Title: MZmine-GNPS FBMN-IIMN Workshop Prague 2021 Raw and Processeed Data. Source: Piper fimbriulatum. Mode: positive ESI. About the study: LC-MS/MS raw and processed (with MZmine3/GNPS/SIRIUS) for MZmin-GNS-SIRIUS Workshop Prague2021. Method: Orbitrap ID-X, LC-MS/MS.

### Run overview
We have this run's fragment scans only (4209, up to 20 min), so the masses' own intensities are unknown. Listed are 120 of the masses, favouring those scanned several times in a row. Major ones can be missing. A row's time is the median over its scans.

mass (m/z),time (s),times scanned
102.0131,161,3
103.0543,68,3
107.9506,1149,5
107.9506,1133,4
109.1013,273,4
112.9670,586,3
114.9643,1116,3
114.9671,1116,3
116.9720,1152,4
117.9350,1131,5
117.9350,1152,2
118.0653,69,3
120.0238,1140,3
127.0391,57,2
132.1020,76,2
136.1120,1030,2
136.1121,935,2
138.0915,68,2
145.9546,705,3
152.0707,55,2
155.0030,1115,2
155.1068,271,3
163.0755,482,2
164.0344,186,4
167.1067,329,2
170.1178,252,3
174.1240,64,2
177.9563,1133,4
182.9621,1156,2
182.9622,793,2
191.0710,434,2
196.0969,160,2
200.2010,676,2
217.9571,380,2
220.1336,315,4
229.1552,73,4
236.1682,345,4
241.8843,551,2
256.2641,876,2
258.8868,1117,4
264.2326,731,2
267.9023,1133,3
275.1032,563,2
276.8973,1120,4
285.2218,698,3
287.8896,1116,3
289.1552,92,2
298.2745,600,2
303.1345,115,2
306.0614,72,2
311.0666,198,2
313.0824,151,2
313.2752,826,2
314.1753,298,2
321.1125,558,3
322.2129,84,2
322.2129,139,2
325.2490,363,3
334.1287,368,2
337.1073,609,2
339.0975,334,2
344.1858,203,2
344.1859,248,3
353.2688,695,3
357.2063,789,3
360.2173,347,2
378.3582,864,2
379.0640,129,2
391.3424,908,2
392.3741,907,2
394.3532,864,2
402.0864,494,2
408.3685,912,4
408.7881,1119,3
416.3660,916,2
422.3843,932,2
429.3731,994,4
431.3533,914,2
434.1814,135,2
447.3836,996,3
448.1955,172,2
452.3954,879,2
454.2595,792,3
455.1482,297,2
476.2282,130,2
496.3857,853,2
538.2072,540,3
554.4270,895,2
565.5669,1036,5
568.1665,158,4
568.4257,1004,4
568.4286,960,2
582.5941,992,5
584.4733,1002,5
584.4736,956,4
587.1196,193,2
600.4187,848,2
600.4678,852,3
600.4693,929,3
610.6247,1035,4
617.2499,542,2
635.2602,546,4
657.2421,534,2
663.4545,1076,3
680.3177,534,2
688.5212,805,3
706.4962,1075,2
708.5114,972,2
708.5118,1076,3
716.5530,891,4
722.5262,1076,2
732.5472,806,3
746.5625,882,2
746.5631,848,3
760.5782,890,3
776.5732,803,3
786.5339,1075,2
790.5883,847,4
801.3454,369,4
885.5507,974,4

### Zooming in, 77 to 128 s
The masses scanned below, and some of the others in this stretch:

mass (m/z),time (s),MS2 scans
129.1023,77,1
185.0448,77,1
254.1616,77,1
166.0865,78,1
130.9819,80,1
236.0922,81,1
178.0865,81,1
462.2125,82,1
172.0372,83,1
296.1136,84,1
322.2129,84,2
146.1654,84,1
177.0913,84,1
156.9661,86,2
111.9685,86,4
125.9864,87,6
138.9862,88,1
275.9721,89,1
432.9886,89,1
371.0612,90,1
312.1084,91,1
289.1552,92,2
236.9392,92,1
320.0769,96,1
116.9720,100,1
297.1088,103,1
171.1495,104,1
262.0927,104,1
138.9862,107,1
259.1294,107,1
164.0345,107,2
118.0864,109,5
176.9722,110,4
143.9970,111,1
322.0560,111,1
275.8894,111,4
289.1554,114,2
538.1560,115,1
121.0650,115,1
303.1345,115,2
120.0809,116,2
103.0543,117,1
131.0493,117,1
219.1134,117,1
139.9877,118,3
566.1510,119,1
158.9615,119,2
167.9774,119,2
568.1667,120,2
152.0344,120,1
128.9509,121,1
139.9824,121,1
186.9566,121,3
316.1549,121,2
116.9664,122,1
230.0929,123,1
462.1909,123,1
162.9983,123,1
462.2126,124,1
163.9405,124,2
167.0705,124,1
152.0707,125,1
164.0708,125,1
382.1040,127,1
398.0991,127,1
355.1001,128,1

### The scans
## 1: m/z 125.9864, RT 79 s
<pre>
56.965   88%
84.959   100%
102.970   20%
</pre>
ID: Likely calcium adduct ion: CaC3H4NO2+.

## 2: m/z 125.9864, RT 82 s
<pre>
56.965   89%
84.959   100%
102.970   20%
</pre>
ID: Likely calcium adduct ion: CaC3H4NO2+.

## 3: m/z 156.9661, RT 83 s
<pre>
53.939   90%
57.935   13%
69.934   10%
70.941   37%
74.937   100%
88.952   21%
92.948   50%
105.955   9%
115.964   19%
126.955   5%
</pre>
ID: Reads as inorganic or metal-containing ion.

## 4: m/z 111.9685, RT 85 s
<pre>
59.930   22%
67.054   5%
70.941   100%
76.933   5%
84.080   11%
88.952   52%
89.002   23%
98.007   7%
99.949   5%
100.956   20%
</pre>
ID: Reads as inorganic or metal-containing ion.

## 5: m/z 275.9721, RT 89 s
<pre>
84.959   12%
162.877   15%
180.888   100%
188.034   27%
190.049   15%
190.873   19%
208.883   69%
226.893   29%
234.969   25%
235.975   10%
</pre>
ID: Reads as inorganic or metal-containing ion.

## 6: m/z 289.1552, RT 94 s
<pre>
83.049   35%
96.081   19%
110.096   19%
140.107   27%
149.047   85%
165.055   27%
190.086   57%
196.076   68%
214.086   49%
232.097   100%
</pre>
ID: C16H21N2O3+; most likely C16H20N2O3 as [M+H]+. No structure assigned.
Annotated peaks: 83.049 = C5H7O+; 96.081 = C6H10N+; 110.096 = C7H12N+; 140.107 = C8H14NO+; 149.047 = C8H7NO2+•; 165.055 = C9H9O3+; 190.086 = C11H12NO2+ (loss of C5H9NO); 196.076 = C13H10NO+; 214.086 = C13H12NO2+ (loss of C3H9NO); 232.097 = C13H14NO3+ (loss of C3H7N)

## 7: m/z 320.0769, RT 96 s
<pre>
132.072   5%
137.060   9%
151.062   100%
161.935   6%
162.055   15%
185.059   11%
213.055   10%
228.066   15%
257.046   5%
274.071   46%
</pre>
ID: Best ion formula, uncertain: C15H14NO7+.
Annotated peaks: 137.060 = C8H9O2+; 151.062 = C8H9NO2+•; 162.055 = C9H8NO2+; 185.059 = C12H9O2+; 274.071 = C14H12NO5+ (loss of CH2O2)

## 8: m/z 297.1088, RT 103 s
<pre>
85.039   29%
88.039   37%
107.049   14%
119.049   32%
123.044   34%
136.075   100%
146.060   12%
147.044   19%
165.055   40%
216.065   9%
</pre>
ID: Likely Aspartyltyrosine, NC(CC(=O)O)C(=O)NC(Cc1ccc(O)cc1)C(=O)O or a close isomer (C13H16N2O6, [M+H]+). Likely class: Carboxylic acids and derivatives.
Annotated peaks: 85.039 = C3H5N2O+; 88.039 = C3H6NO2+; 107.049 = C7H7O+; 119.049 = C8H7O+; 123.044 = C7H7O2+; 136.075 = C8H10NO+; 146.060 = C9H8NO+; 147.044 = C9H7O2+; 165.055 = C9H9O3+; 216.065 = C12H10NO3+

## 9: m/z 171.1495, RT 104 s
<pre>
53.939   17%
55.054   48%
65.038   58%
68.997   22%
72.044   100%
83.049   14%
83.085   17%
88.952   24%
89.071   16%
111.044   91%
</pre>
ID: C9H19N2O+; most likely C9H18N2O as [M+H]+. No structure assigned.
Annotated peaks: 55.054 = C4H7+; 65.038 = C5H5+; 72.044 = C3H6NO+ (loss of C6H13N); 83.049 = C5H7O+ (loss of C4H12N2); 83.085 = C6H11+ (loss of C3H8N2O); 89.071 = C3H9N2O+ (loss of C6H10)

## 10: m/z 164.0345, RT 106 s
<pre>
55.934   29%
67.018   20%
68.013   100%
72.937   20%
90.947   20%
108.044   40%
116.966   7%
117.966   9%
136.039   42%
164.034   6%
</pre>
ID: The ion is C8H6NO3+.
Annotated peaks: 67.018 = C4H3O+ (loss of C4H3NO2); 68.013 = C3H2NO+ (loss of C5H4O2); 108.044 = C6H6NO+ (loss of C2O2); 136.039 = C7H6NO2+ (loss of CO); 164.034 = C8H6NO3+ precursor

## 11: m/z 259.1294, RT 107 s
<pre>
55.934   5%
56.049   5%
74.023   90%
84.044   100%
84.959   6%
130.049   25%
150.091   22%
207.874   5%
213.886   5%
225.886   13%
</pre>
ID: C11H19N2O5+; most likely C11H18N2O5 as [M+H]+. No structure assigned.
Annotated peaks: 56.049 = C3H6N+; 74.023 = C2H4NO2+; 84.044 = C4H6NO+; 130.049 = C5H8NO3+; 150.091 = C9H12NO+
Structure candidates for C11H18N2O5 [M+H]+, most likely first: C=C(C)CC(NC(=O)CCC(N)C(=O)O)C(=O)O (in silico), p=0.12; none of these, p=0.88

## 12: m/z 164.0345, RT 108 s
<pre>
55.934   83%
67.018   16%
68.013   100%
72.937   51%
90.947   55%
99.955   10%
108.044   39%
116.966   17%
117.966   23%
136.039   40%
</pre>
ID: The ion is C8H6NO3+. Some main peaks are unassigned, so the spectrum may be mixed.

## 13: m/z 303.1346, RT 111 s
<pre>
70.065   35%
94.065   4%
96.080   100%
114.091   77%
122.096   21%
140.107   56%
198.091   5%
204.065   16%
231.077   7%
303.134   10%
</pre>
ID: C16H19N2O4+; most likely C16H18N2O4 as [M+H]+. No structure assigned.
Annotated peaks: 70.065 = C4H8N+; 94.065 = C6H8N+; 96.080 = C6H10N+; 114.091 = C6H12NO+; 122.096 = C8H12N+; 140.107 = C8H14NO+; 198.091 = C13H12NO+; 204.065 = C11H10NO3+ (loss of C5H9NO); 303.134 = C16H19N2O4+ precursor

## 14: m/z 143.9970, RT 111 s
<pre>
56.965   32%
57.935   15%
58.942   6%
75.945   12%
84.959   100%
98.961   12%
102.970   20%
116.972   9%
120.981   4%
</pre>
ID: Reads as inorganic or metal-containing ion.

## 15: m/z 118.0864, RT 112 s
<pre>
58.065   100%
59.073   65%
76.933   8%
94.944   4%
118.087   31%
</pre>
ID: The ion is C5H12NO2+. Likely class: Carboxylic acids and derivatives.
Annotated peaks: 58.065 = C3H8N+ (loss of C2H4O2); 118.087 = C5H12NO2+ precursor

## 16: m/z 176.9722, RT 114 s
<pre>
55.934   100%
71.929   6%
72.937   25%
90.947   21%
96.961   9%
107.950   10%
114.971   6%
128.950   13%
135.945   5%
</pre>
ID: Reads as inorganic or metal-containing ion.

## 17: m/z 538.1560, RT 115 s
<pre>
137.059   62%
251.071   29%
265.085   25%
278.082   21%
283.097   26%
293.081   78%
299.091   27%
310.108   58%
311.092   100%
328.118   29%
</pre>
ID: Best ion formula, uncertain: C24H28NO13+.
Annotated peaks: 137.059 = C8H9O2+; 251.071 = C16H11O3+; 265.085 = C17H13O3+; 293.081 = C18H13O4+; 299.091 = C17H15O5+; 310.108 = C18H16NO4+; 311.092 = C18H15O5+; 328.118 = C18H18NO5+

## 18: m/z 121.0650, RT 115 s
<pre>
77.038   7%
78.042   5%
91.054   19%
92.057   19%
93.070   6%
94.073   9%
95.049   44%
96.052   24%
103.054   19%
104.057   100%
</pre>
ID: The ion is C8H9O+. Some main peaks are unassigned, so the spectrum may be mixed.

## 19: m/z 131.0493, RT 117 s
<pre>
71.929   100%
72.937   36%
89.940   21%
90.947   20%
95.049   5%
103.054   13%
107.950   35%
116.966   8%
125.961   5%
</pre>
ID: The ion is C9H7O+. Some main peaks are unassigned, so the spectrum may be mixed.

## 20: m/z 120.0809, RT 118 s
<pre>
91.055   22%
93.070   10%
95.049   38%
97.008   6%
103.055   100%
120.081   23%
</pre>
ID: The ion is C8H10N+.
Annotated peaks: 91.055 = C7H7+ (loss of CH3N); 93.070 = C7H9+ (loss of HCN); 103.055 = C8H7+ (loss of NH3); 120.081 = C8H10N+ precursor

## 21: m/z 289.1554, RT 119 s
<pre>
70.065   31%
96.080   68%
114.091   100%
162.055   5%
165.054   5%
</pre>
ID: C16H21N2O3+; most likely C16H20N2O3 as [M+H]+. No structure assigned.
Annotated peaks: 70.065 = C4H8N+; 96.080 = C6H10N+; 114.091 = C6H12NO+; 162.055 = C9H8NO2+; 165.054 = C9H9O3+

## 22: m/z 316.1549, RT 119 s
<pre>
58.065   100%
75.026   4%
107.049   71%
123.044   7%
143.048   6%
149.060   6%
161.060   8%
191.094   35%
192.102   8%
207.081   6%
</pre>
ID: The ion is C18H22NO4+.
Annotated peaks: 58.065 = C3H8N+; 107.049 = C7H7O+; 123.044 = C7H7O2+; 143.048 = C10H7O+; 149.060 = C9H9O2+; 161.060 = C10H9O2+; 191.094 = C11H13NO2+•; 192.102 = C11H14NO2+

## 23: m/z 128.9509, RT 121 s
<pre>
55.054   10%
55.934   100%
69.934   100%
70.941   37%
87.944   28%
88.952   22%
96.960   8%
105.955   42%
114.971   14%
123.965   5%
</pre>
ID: Reads as inorganic or metal-containing ion.

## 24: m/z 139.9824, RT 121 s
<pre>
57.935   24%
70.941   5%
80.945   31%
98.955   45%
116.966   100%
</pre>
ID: Reads as inorganic or metal-containing ion.

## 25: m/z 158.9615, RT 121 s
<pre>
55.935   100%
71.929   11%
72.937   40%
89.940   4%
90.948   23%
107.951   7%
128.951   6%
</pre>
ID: Reads as salt cluster ion.

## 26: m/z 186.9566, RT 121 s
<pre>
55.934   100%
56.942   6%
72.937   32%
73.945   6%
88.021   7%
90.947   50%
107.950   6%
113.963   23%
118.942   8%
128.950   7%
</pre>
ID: Reads as inorganic or metal-containing ion.

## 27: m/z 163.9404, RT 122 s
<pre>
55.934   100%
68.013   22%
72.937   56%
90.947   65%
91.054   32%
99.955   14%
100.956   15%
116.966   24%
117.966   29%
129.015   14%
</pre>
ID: Likely iron adduct ion: FeC2H4O5+.

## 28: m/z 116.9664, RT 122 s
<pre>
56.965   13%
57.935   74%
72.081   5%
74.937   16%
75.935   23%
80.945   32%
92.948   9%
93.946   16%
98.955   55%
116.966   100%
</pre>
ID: Reads as inorganic or metal-containing ion.

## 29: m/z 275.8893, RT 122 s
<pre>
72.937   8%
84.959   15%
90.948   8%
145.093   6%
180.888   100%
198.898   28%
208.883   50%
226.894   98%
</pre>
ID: Reads as inorganic or metal-containing ion.

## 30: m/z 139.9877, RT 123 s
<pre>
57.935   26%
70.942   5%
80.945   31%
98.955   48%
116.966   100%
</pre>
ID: Reads as inorganic or metal-containing ion.

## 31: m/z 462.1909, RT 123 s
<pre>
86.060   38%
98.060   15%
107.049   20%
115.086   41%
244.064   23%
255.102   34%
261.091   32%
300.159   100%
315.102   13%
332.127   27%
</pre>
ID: By mass alone: 115.086 C5H11N2O+, 107.049 C7H7O+, 98.060 C5H8NO+, 86.060 C4H8NO+.

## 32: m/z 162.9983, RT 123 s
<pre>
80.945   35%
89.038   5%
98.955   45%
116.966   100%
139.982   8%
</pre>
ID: Reads as inorganic or metal-containing ion.

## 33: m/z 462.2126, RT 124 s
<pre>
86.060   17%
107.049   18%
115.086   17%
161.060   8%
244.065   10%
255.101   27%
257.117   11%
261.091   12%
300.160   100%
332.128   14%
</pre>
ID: C24H32NO8+; most likely C24H31NO8 as [M+H]+. No structure assigned.
Annotated peaks: 86.060 = C4H8NO+; 107.049 = C7H7O+; 161.060 = C10H9O2+; 255.101 = C16H15O3+; 257.117 = C16H17O3+; 300.160 = C18H22NO3+; 332.128 = C21H18NO3+

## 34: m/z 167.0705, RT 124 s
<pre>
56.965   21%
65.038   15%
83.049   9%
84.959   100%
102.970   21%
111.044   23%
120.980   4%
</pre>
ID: C9H11O3+; most likely C9H10O3 as [M+H]+. No structure assigned. Some main peaks are unassigned, so the spectrum may be mixed.

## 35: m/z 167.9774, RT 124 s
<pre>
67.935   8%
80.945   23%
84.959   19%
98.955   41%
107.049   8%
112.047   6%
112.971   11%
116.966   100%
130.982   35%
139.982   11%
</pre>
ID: Reads as inorganic or metal-containing ion.

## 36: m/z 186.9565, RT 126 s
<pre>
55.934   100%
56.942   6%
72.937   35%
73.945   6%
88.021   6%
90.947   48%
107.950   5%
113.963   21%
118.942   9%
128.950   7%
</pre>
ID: Reads as inorganic or metal-containing ion.

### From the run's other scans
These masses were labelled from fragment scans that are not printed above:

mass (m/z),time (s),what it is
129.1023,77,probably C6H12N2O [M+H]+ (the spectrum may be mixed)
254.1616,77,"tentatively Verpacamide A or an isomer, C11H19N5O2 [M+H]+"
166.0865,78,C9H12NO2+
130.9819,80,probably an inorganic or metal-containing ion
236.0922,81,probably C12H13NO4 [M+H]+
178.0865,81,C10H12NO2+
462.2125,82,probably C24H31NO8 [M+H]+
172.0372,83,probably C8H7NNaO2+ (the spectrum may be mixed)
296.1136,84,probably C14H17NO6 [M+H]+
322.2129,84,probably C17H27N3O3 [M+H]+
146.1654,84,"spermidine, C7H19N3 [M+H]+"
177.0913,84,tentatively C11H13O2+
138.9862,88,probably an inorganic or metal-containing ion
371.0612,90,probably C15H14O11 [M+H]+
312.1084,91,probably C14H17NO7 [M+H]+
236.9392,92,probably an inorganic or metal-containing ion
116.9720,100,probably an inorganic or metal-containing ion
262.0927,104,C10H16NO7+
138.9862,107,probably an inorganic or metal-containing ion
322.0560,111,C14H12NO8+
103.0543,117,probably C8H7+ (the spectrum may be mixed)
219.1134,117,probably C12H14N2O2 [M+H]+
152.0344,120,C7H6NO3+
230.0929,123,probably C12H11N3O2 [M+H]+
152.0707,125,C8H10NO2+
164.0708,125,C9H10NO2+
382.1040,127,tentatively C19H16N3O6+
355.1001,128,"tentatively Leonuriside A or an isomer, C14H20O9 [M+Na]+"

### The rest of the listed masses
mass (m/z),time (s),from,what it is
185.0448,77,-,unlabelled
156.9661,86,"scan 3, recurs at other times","probably an inorganic or metal-containing ion (perhaps background, or a peak's tail)"
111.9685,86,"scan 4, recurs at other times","probably an inorganic or metal-containing ion (perhaps background, or a peak's tail)"
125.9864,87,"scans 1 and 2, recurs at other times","probably a calcium adduct ion (perhaps background, or a peak's tail)"
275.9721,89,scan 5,probably an inorganic or metal-containing ion
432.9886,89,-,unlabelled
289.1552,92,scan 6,probably C16H20N2O3 [M+H]+
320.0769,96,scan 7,tentatively C15H14NO7+
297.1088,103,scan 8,"likely Aspartyltyrosine or an isomer, C13H16N2O6 [M+H]+"
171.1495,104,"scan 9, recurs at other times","probably C9H18N2O [M+H]+ (perhaps background, or a peak's tail)"
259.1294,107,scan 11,probably C11H18N2O5 [M+H]+
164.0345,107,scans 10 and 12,C8H6NO3+
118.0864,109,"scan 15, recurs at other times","C5H12NO2+ (perhaps background, or a peak's tail)"
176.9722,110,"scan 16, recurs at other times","probably an inorganic or metal-containing ion (perhaps background, or a peak's tail)"
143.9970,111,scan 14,probably an inorganic or metal-containing ion
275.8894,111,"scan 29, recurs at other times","probably an inorganic or metal-containing ion (perhaps background, or a peak's tail)"
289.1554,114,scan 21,probably C16H20N2O3 [M+H]+
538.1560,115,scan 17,tentatively C24H28NO13+
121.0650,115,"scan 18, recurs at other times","probably C8H9O+ (the spectrum may be mixed) (perhaps background, or a peak's tail)"
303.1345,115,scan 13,probably C16H18N2O4 [M+H]+
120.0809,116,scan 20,C8H10N+
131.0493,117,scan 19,probably C9H7O+ (the spectrum may be mixed)
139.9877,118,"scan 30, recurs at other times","probably an inorganic or metal-containing ion (perhaps background, or a peak's tail)"
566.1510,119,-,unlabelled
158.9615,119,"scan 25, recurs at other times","probably a salt cluster ion (perhaps background, or a peak's tail)"
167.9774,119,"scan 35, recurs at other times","probably an inorganic or metal-containing ion (perhaps background, or a peak's tail)"
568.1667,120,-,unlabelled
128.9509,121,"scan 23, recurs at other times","probably an inorganic or metal-containing ion (perhaps background, or a peak's tail)"
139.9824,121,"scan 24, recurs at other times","probably an inorganic or metal-containing ion (perhaps background, or a peak's tail)"
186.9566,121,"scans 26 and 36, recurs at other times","probably an inorganic or metal-containing ion (perhaps background, or a peak's tail)"
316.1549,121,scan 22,C18H22NO4+
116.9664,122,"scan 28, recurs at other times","probably an inorganic or metal-containing ion (perhaps background, or a peak's tail)"
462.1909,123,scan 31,unlabelled
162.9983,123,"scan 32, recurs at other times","probably an inorganic or metal-containing ion (perhaps background, or a peak's tail)"
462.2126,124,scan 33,probably C24H31NO8 [M+H]+
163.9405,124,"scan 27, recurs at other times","probably an iron adduct ion (perhaps background, or a peak's tail)"
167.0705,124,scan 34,probably C9H10O3 [M+H]+ (the spectrum may be mixed)
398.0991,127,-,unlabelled